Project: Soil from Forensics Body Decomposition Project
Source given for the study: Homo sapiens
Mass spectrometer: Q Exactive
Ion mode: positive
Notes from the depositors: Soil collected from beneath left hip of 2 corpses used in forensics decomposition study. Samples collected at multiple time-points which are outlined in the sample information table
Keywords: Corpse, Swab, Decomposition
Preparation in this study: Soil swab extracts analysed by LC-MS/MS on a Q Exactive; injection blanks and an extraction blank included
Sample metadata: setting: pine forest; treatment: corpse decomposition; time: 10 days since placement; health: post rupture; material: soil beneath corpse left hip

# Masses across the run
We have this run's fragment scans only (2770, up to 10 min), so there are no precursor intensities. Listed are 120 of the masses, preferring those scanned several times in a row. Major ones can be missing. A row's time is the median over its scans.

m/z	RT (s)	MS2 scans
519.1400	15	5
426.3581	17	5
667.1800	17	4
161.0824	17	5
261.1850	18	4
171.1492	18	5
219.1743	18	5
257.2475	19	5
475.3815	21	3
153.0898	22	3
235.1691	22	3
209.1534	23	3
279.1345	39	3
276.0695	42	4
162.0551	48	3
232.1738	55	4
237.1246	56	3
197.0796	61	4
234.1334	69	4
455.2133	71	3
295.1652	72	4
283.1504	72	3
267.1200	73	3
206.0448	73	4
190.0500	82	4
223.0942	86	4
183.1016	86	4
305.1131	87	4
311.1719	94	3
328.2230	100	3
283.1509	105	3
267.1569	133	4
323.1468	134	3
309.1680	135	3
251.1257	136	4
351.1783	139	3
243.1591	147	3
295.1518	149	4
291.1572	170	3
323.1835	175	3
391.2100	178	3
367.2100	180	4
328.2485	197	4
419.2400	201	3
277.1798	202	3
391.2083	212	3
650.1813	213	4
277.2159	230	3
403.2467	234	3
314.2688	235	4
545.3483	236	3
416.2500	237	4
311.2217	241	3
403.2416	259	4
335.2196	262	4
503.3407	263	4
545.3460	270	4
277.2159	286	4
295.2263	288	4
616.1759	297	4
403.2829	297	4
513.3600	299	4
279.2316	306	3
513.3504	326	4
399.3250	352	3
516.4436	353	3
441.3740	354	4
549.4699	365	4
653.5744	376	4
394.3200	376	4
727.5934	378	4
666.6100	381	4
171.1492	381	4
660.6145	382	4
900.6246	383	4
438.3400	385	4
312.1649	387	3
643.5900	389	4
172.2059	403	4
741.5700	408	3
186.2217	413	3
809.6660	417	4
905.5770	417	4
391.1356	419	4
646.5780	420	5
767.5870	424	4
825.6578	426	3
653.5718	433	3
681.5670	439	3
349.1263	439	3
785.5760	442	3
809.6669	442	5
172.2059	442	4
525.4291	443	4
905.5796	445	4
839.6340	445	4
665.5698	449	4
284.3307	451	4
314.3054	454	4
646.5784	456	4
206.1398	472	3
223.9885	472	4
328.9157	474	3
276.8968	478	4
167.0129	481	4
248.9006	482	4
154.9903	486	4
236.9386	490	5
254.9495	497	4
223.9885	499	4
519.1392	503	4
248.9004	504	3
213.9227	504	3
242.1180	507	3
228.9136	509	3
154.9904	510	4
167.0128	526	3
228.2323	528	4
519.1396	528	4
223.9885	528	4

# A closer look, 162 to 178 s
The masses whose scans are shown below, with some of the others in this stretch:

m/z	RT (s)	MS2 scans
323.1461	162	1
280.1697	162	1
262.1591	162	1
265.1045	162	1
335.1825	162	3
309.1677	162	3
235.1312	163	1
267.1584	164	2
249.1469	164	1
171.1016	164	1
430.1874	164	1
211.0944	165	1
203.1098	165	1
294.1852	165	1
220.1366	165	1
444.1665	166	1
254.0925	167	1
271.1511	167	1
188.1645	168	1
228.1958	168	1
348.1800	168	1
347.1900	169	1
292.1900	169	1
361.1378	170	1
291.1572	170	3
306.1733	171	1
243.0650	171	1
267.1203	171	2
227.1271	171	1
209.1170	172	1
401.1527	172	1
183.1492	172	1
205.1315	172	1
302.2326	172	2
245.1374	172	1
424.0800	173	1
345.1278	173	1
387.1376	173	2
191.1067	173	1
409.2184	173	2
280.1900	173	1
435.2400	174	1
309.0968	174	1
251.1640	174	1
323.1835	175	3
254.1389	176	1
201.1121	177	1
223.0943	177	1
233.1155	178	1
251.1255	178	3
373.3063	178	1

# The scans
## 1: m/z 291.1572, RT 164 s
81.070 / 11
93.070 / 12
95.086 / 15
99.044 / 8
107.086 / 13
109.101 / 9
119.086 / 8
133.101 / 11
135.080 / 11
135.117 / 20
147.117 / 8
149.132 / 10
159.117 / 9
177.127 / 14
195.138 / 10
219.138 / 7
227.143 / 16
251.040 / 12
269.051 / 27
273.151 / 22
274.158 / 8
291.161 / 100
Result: Best ion formula, uncertain: C17H23O4+. This scan alone may not settle the call. Estimated probability 0.76.
Peak assignments: 291.161 precursor; 274.158 C17H22O3+•; 273.151 C17H21O3+ (H2O lost); 227.143 C16H19O+ (CH2O2 + H2O lost); 219.138 C14H19O2+ (C3H4O2 lost); 195.138 C12H19O2+ (C5H4O2 lost); 177.127 C12H17O+; 149.132 C11H17+; 135.080 C9H11O+; 119.086 C9H11+; 109.101 C8H13+; 107.086 C8H11+; 99.044 C5H7O2+; 95.086 C7H11+; 93.070 C7H9+; 81.070 C6H9+

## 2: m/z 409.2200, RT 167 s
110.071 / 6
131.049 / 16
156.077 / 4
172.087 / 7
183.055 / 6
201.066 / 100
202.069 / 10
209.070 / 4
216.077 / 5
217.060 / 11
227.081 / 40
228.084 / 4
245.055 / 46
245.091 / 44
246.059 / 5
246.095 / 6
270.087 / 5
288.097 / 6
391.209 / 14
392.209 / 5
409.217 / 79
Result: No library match. No confident formula. Losses from the precursor: H2O to 391.209.

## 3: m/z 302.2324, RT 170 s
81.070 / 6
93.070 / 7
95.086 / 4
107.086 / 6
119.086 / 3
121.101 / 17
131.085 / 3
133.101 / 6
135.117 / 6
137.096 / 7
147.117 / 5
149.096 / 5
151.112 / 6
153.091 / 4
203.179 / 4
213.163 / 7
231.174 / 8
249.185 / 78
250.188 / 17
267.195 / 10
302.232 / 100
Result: C16H32NO4+; most likely C16H28O4 as [M+NH4]+. No structure assigned. Estimated probability 0.97.
Peak assignments: 302.232 precursor; 267.195 C16H27O3+ (H2O + NH3 lost); 249.185 C16H25O2+ (2 H2O + NH3 lost); 231.174 C16H23O+; 213.163 C16H21+; 203.179 C15H23+; 153.091 C9H13O2+; 151.112 C10H15O+; 149.096 C10H13O+; 137.096 C9H13O+; 131.085 C10H11+; 119.086 C9H11+; 107.086 C8H11+; 95.086 C7H11+; 93.070 C7H9+; 81.070 C6H9+

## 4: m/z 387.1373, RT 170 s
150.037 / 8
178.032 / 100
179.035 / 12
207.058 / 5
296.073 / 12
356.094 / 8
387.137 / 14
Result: [M+H]+ of C20H22N2O4S, probably CNCCN1C(=O)C(OC(C)=O)C(c2ccc(O)cc2)Sc2ccccc21. Estimated probability 0.75.
Peak assignments: 387.137 precursor; 356.094 C19H18NO4S+ (CH5N lost); 296.073 C17H14NO2S+ (C3H9NO2 lost); 207.058 C10H11N2OS+; 178.032 C9H8NOS+; 150.037 C8H8NS+
Structure candidates for C20H22N2O4S [M+H]+, most likely first: CNCCN1C(=O)C(OC(C)=O)C(c2ccc(O)cc2)Sc2ccccc21: 75%; other: 25%

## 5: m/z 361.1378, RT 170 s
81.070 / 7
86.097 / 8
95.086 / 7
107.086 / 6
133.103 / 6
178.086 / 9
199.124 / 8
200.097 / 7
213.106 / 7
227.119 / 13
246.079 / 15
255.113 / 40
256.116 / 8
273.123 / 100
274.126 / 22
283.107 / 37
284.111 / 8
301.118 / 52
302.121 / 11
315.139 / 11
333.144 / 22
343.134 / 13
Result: C18H21N2O6+; most likely C18H20N2O6 as [M+H]+. No structure assigned. Estimated probability 0.94.
Peak assignments: 333.144 C17H21N2O5+ (CO lost); 301.118 C16H17N2O4+ (C2H4O2 lost); 283.107 C16H15N2O3+ (C2H6O3 lost); 273.123 C15H17N2O3+ (C3H4O3 lost); 255.113 C15H15N2O2+; 246.079 C16H10N2O+•; 227.119 C14H15N2O+; 199.124 C13H15N2+; 178.086 C10H12NO2+; 107.086 C8H11+; 95.086 C7H11+; 86.097 C5H12N+; 81.070 C6H9+
Structure candidates for C18H20N2O6 [M+H]+, most likely first: CC1=C(CCC(=O)O)C(=Cc2[nH]c(C=O)c(C)c2CCC(=O)O)NC1=O (in silico): 9%; Cc1c(-c2[nH]c(C=O)c(CCC(=O)O)c2C)[nH]c(C=O)c1CCC(=O)O (in silico): 3%; Cc1c(C=O)[nH]c(-c2[nH]c(C=O)c(C)c2CCC(=O)O)c1CCC(=O)O (in silico): 3%; other: 85%

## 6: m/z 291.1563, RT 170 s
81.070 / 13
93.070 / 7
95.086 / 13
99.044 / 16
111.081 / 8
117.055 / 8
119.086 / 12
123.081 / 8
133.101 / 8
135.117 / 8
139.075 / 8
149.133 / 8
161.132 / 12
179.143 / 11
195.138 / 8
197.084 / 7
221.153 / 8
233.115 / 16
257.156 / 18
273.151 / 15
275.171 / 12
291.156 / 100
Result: Best ion formula, uncertain: C15H24NaO4+. Estimated probability 0.62.
Peak assignments: 291.156 precursor; 233.115 C12H18NaO3+ (C3H6O lost); 221.153 C14H21O2+ (CH3NaO2 lost); 195.138 C12H19O2+ (C3H5NaO2 lost); 179.143 C12H19O+; 161.132 C12H17+; 149.133 C11H17+; 139.075 C8H11O2+; 123.081 C8H11O+; 119.086 C9H11+; 117.055 C5H9O3+; 111.081 C7H11O+; 99.044 C5H7O2+; 95.086 C7H11+; 93.070 C7H9+; 81.070 C6H9+

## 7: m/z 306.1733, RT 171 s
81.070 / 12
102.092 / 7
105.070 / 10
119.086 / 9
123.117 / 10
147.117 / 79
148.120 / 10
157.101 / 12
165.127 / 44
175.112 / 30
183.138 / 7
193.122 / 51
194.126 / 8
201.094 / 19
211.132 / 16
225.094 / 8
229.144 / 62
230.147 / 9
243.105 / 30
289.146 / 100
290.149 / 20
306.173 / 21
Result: Formula only (level 4): ion C14H28NO4S+; adduct uncertain.
Peak assignments: 306.173 precursor; 289.146 C14H25O4S+ (NH3 lost); 243.105 C12H19O3S+; 229.144 C12H21O4+ (C2H7NS lost); 225.094 C12H17O2S+; 211.132 C12H19O3+; 201.094 C10H17O2S+; 193.122 C12H17O2+; 183.138 C11H19O2+; 175.112 C12H15O+; 165.127 C11H17O+; 157.101 C12H13+; 123.117 C9H15+; 119.086 C9H11+; 105.070 C8H9+; 102.092 C5H12NO+; 81.070 C6H9+

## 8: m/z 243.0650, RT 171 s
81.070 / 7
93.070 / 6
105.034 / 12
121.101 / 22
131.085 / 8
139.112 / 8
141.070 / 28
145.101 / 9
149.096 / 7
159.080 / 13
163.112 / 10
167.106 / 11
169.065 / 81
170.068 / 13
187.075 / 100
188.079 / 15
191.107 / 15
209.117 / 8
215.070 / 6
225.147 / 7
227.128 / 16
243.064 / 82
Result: C14H11O4+; most likely C14H10O4 as [M+H]+. No structure assigned. Estimated probability 0.80.
Peak assignments: 243.064 precursor; 215.070 C13H11O3+ (CO lost); 187.075 C12H11O2+ (C2O2 lost); 169.065 C12H9O+ (C2H2O3 lost); 159.080 C11H11O+ (C3O3 lost); 141.070 C11H9+; 105.034 C7H5O+
Structure candidates for C14H10O4 [M+H]+, most likely first: 3-(5-formyl-2-hydroxyphenyl)-4-hydroxybenzaldehyde, O=Cc1ccc(O)c(-c2cc(C=O)ccc2O)c1: 10%; 4-(4-formyl-2-hydroxyphenyl)-3-hydroxybenzaldehyde, O=Cc1ccc(-c2ccc(C=O)cc2O)c(O)c1: 5%; other: 85%

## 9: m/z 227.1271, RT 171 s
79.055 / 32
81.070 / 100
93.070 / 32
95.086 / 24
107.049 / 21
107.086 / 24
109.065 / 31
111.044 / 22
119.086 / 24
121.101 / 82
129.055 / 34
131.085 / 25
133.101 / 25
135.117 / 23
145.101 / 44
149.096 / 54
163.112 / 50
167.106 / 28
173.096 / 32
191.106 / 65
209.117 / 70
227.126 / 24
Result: Ion formula C12H19O4+; adduct and structure open. Estimated probability 1.00.
Peak assignments: 227.126 precursor; 209.117 C12H17O3+ (H2O lost); 191.106 C12H15O2+ (2 H2O lost); 173.096 C12H13O+ (3 H2O lost); 167.106 C10H15O2+ (C2H4O2 lost); 163.112 C11H15O+ (CH2O2 + H2O lost); 149.096 C10H13O+ (C2H6O3 lost); 131.085 C10H11+; 129.055 C6H9O3+ (C6H10O lost); 119.086 C9H11+; 111.044 C6H7O2+; 109.065 C7H9O+; 107.086 C8H11+; 107.049 C7H7O+; 95.086 C7H11+; 93.070 C7H9+; 81.070 C6H9+; 79.055 C6H7+

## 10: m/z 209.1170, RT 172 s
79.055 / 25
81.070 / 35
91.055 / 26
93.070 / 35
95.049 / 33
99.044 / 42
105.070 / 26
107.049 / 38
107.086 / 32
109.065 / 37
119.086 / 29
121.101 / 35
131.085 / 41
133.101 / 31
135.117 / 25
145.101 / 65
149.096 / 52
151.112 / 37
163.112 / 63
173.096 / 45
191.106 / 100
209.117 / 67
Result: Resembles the [M+H]+ spectrum of 8-[3-oxo-2-[(E)-pent-2-enyl]cyclopenten-1-yl]octanoic acid (CCC=CCC1=C(CCCCCCCC(=O)O)CCC1=O, m/z 293.2111); the precursor differs by -C6H12. (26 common, 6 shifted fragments) Formula C12H16O3, [M+H]+. The link is tentative.
Peak assignments: 209.117 precursor; 191.106 C12H15O2+ (H2O lost); 173.096 C12H13O+ (2 H2O lost); 163.112 C11H15O+ (CH2O2 lost); 149.096 C10H13O+ (C2H4O2 lost); 131.085 C10H11+ (C2H6O3 lost); 119.086 C9H11+ (C3H6O3 lost); 109.065 C7H9O+; 107.086 C8H11+; 107.049 C7H7O+; 105.070 C8H9+; 95.049 C6H7O+; 93.070 C7H9+; 91.055 C7H7+; 81.070 C6H9+; 79.055 C6H7+

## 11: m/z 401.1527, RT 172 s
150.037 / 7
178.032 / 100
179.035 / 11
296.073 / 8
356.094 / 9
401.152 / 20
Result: Tentatively CC(=O)OC1C(=O)N(CCN(C)C)c2ccccc2SC1c1ccc(O)cc1 (C21H24N2O4S, [M+H]+). Estimated probability 0.56. Class: Benzothiazepines.
Peak assignments: 401.152 precursor; 356.094 C19H18NO4S+ (C2H7N lost); 296.073 C17H14NO2S+; 178.032 C9H8NOS+; 150.037 C8H8NS+
Structure candidates for C21H24N2O4S [M+H]+, most likely first: CC(=O)OC1C(=O)N(CCN(C)C)c2ccccc2SC1c1ccc(O)cc1: 56%; N-Desmethyl Diltiazem, CNCCN1C(=O)C(OC(C)=O)C(c2ccc(OC)cc2)Sc2ccccc21: 13%; other: 31%

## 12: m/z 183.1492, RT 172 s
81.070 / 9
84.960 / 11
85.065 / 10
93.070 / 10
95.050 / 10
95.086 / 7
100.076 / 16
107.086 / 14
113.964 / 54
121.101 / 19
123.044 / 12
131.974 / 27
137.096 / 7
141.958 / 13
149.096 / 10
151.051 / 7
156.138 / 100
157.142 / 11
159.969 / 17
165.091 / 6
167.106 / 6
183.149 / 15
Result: C10H19N2O+; most likely C10H18N2O as [M+H]+. No structure assigned. Estimated probability 0.75.
Peak assignments: 183.149 precursor; 156.138 C9H18NO+ (HCN lost); 137.096 C9H13O+ (CH6N2 lost); 107.086 C8H11+ (C2H8N2O lost); 100.076 C5H10NO+ (C5H9N lost); 95.086 C7H11+ (C3H8N2O lost); 95.050 C6H7O+ (C4H12N2 lost); 93.070 C7H9+ (C3H10N2O lost); 85.065 C5H9O+ (C5H10N2 lost); 81.070 C6H9+

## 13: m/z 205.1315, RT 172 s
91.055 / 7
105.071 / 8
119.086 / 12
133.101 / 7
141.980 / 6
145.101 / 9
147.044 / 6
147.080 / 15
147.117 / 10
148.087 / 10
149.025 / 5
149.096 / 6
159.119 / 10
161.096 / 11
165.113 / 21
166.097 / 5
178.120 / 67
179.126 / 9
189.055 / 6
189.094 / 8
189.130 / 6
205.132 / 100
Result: Comes out with scan 12, and together they fit one molecule, C10H18N2O, as [M+H]+ there and [M+Na]+ here. So this ion is probably C10H18N2NaO+.
Peak assignments: 205.132 precursor; 178.120 C9H17NNaO+ (HCN lost); 149.096 C10H13O+; 119.086 C9H11+; 91.055 C7H7+

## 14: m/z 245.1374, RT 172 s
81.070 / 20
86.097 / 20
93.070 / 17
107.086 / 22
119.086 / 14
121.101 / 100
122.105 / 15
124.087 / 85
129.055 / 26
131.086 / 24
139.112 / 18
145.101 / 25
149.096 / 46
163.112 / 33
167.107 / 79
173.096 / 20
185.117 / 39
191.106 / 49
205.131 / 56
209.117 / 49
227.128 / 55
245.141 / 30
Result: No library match. No confident formula. Losses from the precursor: H2O to 227.128, 2 H2O to 209.117, 3 H2O to 191.106, C2H4O2 to 185.117. Small ions: 131.086 C10H11+, 119.086 C9H11+, 107.086 C8H11+, 93.070 C7H9+, 86.097 C5H12N+, 81.070 C6H9+. Possible markers: 86.097 (leucine or isoleucine immonium).

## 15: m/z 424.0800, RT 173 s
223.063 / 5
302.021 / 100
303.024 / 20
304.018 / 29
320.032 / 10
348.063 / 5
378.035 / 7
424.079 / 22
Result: [M+H]+ of C19H18ClNO8; a weak lead is CCOC(=O)c1c(COCC(=O)O)nc(CO)c(C(=O)O)c1-c1ccccc1Cl or something close to it. Estimated probability 0.52.
Peak assignments: 424.079 precursor; 348.063 C17H15ClNO5+ (C2H4O3 lost); 320.032 C15H11ClNO5+; 302.021 C15H9ClNO4+
Structure candidates for C19H18ClNO8 [M+H]+, most likely first: CCOC(=O)c1c(COCC(=O)O)nc(CO)c(C(=O)O)c1-c1ccccc1Cl: 27%; CCOC(=O)c1c(COCC(=O)O)nc(C)c(C(=O)O)c1-c1c(O)cccc1Cl (in silico): 4%; other: 69%

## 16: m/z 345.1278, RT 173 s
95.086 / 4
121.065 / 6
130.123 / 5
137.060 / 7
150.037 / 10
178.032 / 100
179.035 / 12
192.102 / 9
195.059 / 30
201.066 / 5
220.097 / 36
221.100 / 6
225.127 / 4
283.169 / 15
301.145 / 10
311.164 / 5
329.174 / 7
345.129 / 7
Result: C18H21N2O3S+; most likely C18H20N2O3S as [M+H]+. No structure assigned. Estimated probability 0.92.
Peak assignments: 345.129 precursor; 225.127 C16H17O+; 220.097 C12H14NO3+; 201.066 C11H9N2O2+; 195.059 C9H11N2OS+; 192.102 C11H14NO2+; 178.032 C9H8NOS+; 150.037 C8H8NS+; 137.060 C8H9O2+; 121.065 C8H9O+; 95.086 C7H11+
Structure candidates for C18H20N2O3S [M+H]+, most likely first: COc1ccc(C2Sc3ccccc3N(CCN)C(=O)C2O)cc1 (in silico): 22%; other: 78%

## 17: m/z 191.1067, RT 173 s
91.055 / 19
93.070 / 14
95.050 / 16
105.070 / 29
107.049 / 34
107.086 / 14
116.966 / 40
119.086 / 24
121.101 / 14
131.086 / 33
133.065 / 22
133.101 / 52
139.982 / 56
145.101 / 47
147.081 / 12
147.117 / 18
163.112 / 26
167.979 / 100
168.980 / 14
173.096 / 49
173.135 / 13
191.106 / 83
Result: Comes out with scan 10, and the two masses fit one molecule, C12H16O3, as [M+H]+ there and [M+H-H2O]+ here. The ion is then C12H15O2+.
Peak assignments: 191.106 precursor; 173.096 C12H13O+ (H2O lost); 163.112 C11H15O+ (CO lost); 147.081 C10H11O+ (C2H4O lost); 133.065 C9H9O+ (C3H6O lost); 131.086 C10H11+ (C2H4O2 lost); 119.086 C9H11+ (C3H4O2 lost); 107.086 C8H11+ (C4H4O2 lost); 107.049 C7H7O+ (C5H8O lost); 105.070 C8H9+ (C4H6O2 lost); 95.050 C6H7O+ (C6H8O lost); 93.070 C7H9+ (C5H6O2 lost); 91.055 C7H7+

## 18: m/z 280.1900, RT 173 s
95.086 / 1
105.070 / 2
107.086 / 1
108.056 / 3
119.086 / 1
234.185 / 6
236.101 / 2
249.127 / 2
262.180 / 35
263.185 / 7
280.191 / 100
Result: C16H26NO3+; most likely C16H25NO3 as [M+H]+. No structure assigned. Estimated probability 0.82.
Peak assignments: 280.191 precursor; 262.180 C16H24NO2+ (H2O lost); 234.185 C15H24NO+ (CH2O2 lost); 119.086 C9H11+; 107.086 C8H11+; 105.070 C8H9+; 95.086 C7H11+
Structure candidates for C16H25NO3 [M+H]+, most likely first: 11-(5-formyl-1H-pyrrol-2-yl)undecanoic acid, O=Cc1ccc(CCCCCCCCCCC(=O)O)[nH]1: 7%; CC1CC2CC34C(O)CCCN3CCCC2(O)C(=O)C14: 3%; other: 90%

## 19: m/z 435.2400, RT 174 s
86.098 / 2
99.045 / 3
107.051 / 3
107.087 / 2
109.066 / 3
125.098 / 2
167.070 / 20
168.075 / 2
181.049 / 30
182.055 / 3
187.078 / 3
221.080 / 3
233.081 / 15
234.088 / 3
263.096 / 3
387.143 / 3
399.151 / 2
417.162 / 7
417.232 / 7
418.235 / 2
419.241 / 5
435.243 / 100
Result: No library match. No confident formula. Losses from the precursor: H2O to 417.232.

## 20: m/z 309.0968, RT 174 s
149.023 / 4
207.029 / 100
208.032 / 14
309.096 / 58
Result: C15H17O7+; most likely C15H16O7 as [M+H]+. No structure assigned. Estimated probability 0.79.
Peak assignments: 309.096 precursor; 207.029 C10H7O5+; 149.023 C8H5O3+
Structure candidates for C15H16O7 [M+H]+, most likely first: CC(C)(O)C(O)COc1c2c(cc3oc(=O)ccc13)OCO2: 33%; CC(C)(O)C(O)COc1cc2c(c3oc(=O)ccc13)OCO2: 7%; CC(C)(O)C(O)COc1cc2oc(=O)ccc2c2c1OCO2: 5%; CC(C)(O)C(O)COc1c2c(cc3ccc(=O)oc13)OCO2: 3%; other: 52%

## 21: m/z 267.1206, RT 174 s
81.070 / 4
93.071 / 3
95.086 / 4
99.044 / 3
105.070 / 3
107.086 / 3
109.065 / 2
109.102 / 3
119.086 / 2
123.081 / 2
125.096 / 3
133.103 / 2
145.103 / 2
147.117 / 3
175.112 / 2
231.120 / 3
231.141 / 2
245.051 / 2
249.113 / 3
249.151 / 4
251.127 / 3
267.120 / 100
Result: Ion formula C12H20NaO5+; adduct and structure open. Another ion of the same compound would help confirm this.

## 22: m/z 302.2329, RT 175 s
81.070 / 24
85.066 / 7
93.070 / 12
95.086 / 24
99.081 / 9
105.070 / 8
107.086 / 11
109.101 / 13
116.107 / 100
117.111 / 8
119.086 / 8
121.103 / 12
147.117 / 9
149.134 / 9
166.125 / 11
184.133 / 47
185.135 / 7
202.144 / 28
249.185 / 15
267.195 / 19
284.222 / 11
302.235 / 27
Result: Best ion formula, uncertain: C16H32NO4+. Estimated probability 0.73.
Peak assignments: 302.235 precursor; 284.222 C16H30NO3+ (H2O lost); 267.195 C16H27O3+ (H2O + NH3 lost); 249.185 C16H25O2+ (2 H2O + NH3 lost); 202.144 C10H20NO3+; 184.133 C10H18NO2+; 119.086 C9H11+; 116.107 C6H14NO+; 109.101 C8H13+; 107.086 C8H11+; 105.070 C8H9+; 99.081 C6H11O+; 95.086 C7H11+; 93.070 C7H9+; 81.070 C6H9+

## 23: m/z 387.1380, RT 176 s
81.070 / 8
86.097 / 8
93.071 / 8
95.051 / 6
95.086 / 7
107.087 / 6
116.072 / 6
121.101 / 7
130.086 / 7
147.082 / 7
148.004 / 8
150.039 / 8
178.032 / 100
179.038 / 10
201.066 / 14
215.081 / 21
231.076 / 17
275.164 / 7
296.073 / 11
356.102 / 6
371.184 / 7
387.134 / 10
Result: Tentatively CNCCN1C(=O)C(OC(C)=O)C(c2ccc(O)cc2)Sc2ccccc21 (C20H22N2O4S, [M+H]+). Estimated probability 0.67. Class: Benzothiazepines. This scan alone may not settle the call.
Peak assignments: 387.134 precursor; 296.073 C17H14NO2S+ (C3H9NO2 lost); 231.076 C12H11N2O3+; 215.081 C12H11N2O2+; 201.066 C11H9N2O2+; 178.032 C9H8NOS+; 130.086 C6H12NO2+; 95.086 C7H11+; 93.071 C7H9+; 86.097 C5H12N+; 81.070 C6H9+
Structure candidates for C20H22N2O4S [M+H]+, most likely first: CNCCN1C(=O)C(OC(C)=O)C(c2ccc(O)cc2)Sc2ccccc21: 67%; other: 33%

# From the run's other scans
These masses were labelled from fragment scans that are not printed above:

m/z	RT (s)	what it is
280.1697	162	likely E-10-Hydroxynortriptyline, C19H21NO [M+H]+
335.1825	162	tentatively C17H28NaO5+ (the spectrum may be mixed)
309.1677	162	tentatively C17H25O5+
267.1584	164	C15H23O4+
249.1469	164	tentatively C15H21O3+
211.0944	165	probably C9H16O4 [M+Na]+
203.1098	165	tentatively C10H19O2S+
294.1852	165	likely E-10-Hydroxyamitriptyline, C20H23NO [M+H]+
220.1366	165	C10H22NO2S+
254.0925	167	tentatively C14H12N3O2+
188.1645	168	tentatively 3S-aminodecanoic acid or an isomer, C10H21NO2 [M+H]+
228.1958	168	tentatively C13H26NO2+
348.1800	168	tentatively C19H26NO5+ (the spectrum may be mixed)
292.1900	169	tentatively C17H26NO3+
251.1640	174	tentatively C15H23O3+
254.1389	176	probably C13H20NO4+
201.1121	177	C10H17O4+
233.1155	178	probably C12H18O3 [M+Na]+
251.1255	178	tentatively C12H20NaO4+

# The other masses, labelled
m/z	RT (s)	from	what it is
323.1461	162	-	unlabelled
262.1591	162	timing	probably [M+H-H2O]+ of the molecule that gives 280.1697 (likely E-10-Hydroxynortriptyline)
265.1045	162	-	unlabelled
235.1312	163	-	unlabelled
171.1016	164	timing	probably [M+H-H2O]+ of the molecule that gives 211.0944 (C9H16O4)
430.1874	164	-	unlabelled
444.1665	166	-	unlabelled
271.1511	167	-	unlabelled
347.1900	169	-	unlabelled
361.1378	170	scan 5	probably C18H20N2O6 [M+H]+
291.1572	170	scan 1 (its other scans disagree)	tentatively C17H23O4+
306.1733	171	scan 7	C14H28NO4S+
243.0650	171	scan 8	probably C14H10O4 [M+H]+
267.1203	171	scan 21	probably C12H20NaO5+
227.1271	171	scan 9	C12H19O4+
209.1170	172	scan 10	probably C12H16O3 [M+H]+
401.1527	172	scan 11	tentatively CC(=O)OC1C(=O)N(CCN(C)C)c2ccccc2SC1c1ccc(O)cc1, C21H24N2O4S [M+H]+
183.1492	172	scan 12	probably C10H18N2O [M+H]+
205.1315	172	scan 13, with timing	probably [M+Na]+ of the molecule that gives 183.1492 (C10H18N2O)
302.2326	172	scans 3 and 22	probably C16H28O4 [M+NH4]+
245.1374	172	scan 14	unlabelled
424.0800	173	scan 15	tentatively CCOC(=O)c1c(COCC(=O)O)nc(CO)c(C(=O)O)c1-c1ccccc1Cl or an isomer, C19H18ClNO8 [M+H]+
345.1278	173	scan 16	probably C18H20N2O3S [M+H]+
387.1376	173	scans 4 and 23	likely CNCCN1C(=O)C(OC(C)=O)C(c2ccc(O)cc2)Sc2ccccc21, C20H22N2O4S [M+H]+
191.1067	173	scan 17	C12H15O2+
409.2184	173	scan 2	unlabelled
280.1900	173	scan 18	probably C16H25NO3 [M+H]+
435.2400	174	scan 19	unlabelled
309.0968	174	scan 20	probably C15H16O7 [M+H]+
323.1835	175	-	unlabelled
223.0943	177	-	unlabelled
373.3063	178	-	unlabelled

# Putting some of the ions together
- At 162 s, 2 masses probably come from one molecule, likely E-10-Hydroxynortriptyline (C19H21NO): 280.1697 [M+H]+ and 262.1591 [M+H-H2O]+.
- At 165 s, 2 masses probably come from one molecule, C9H16O4: 211.0944 [M+Na]+ and 171.1016 [M+H-H2O]+.
- At 172 s, 2 masses probably come from one molecule, C10H18N2O: 183.1492 [M+H]+ and 205.1315 [M+Na]+.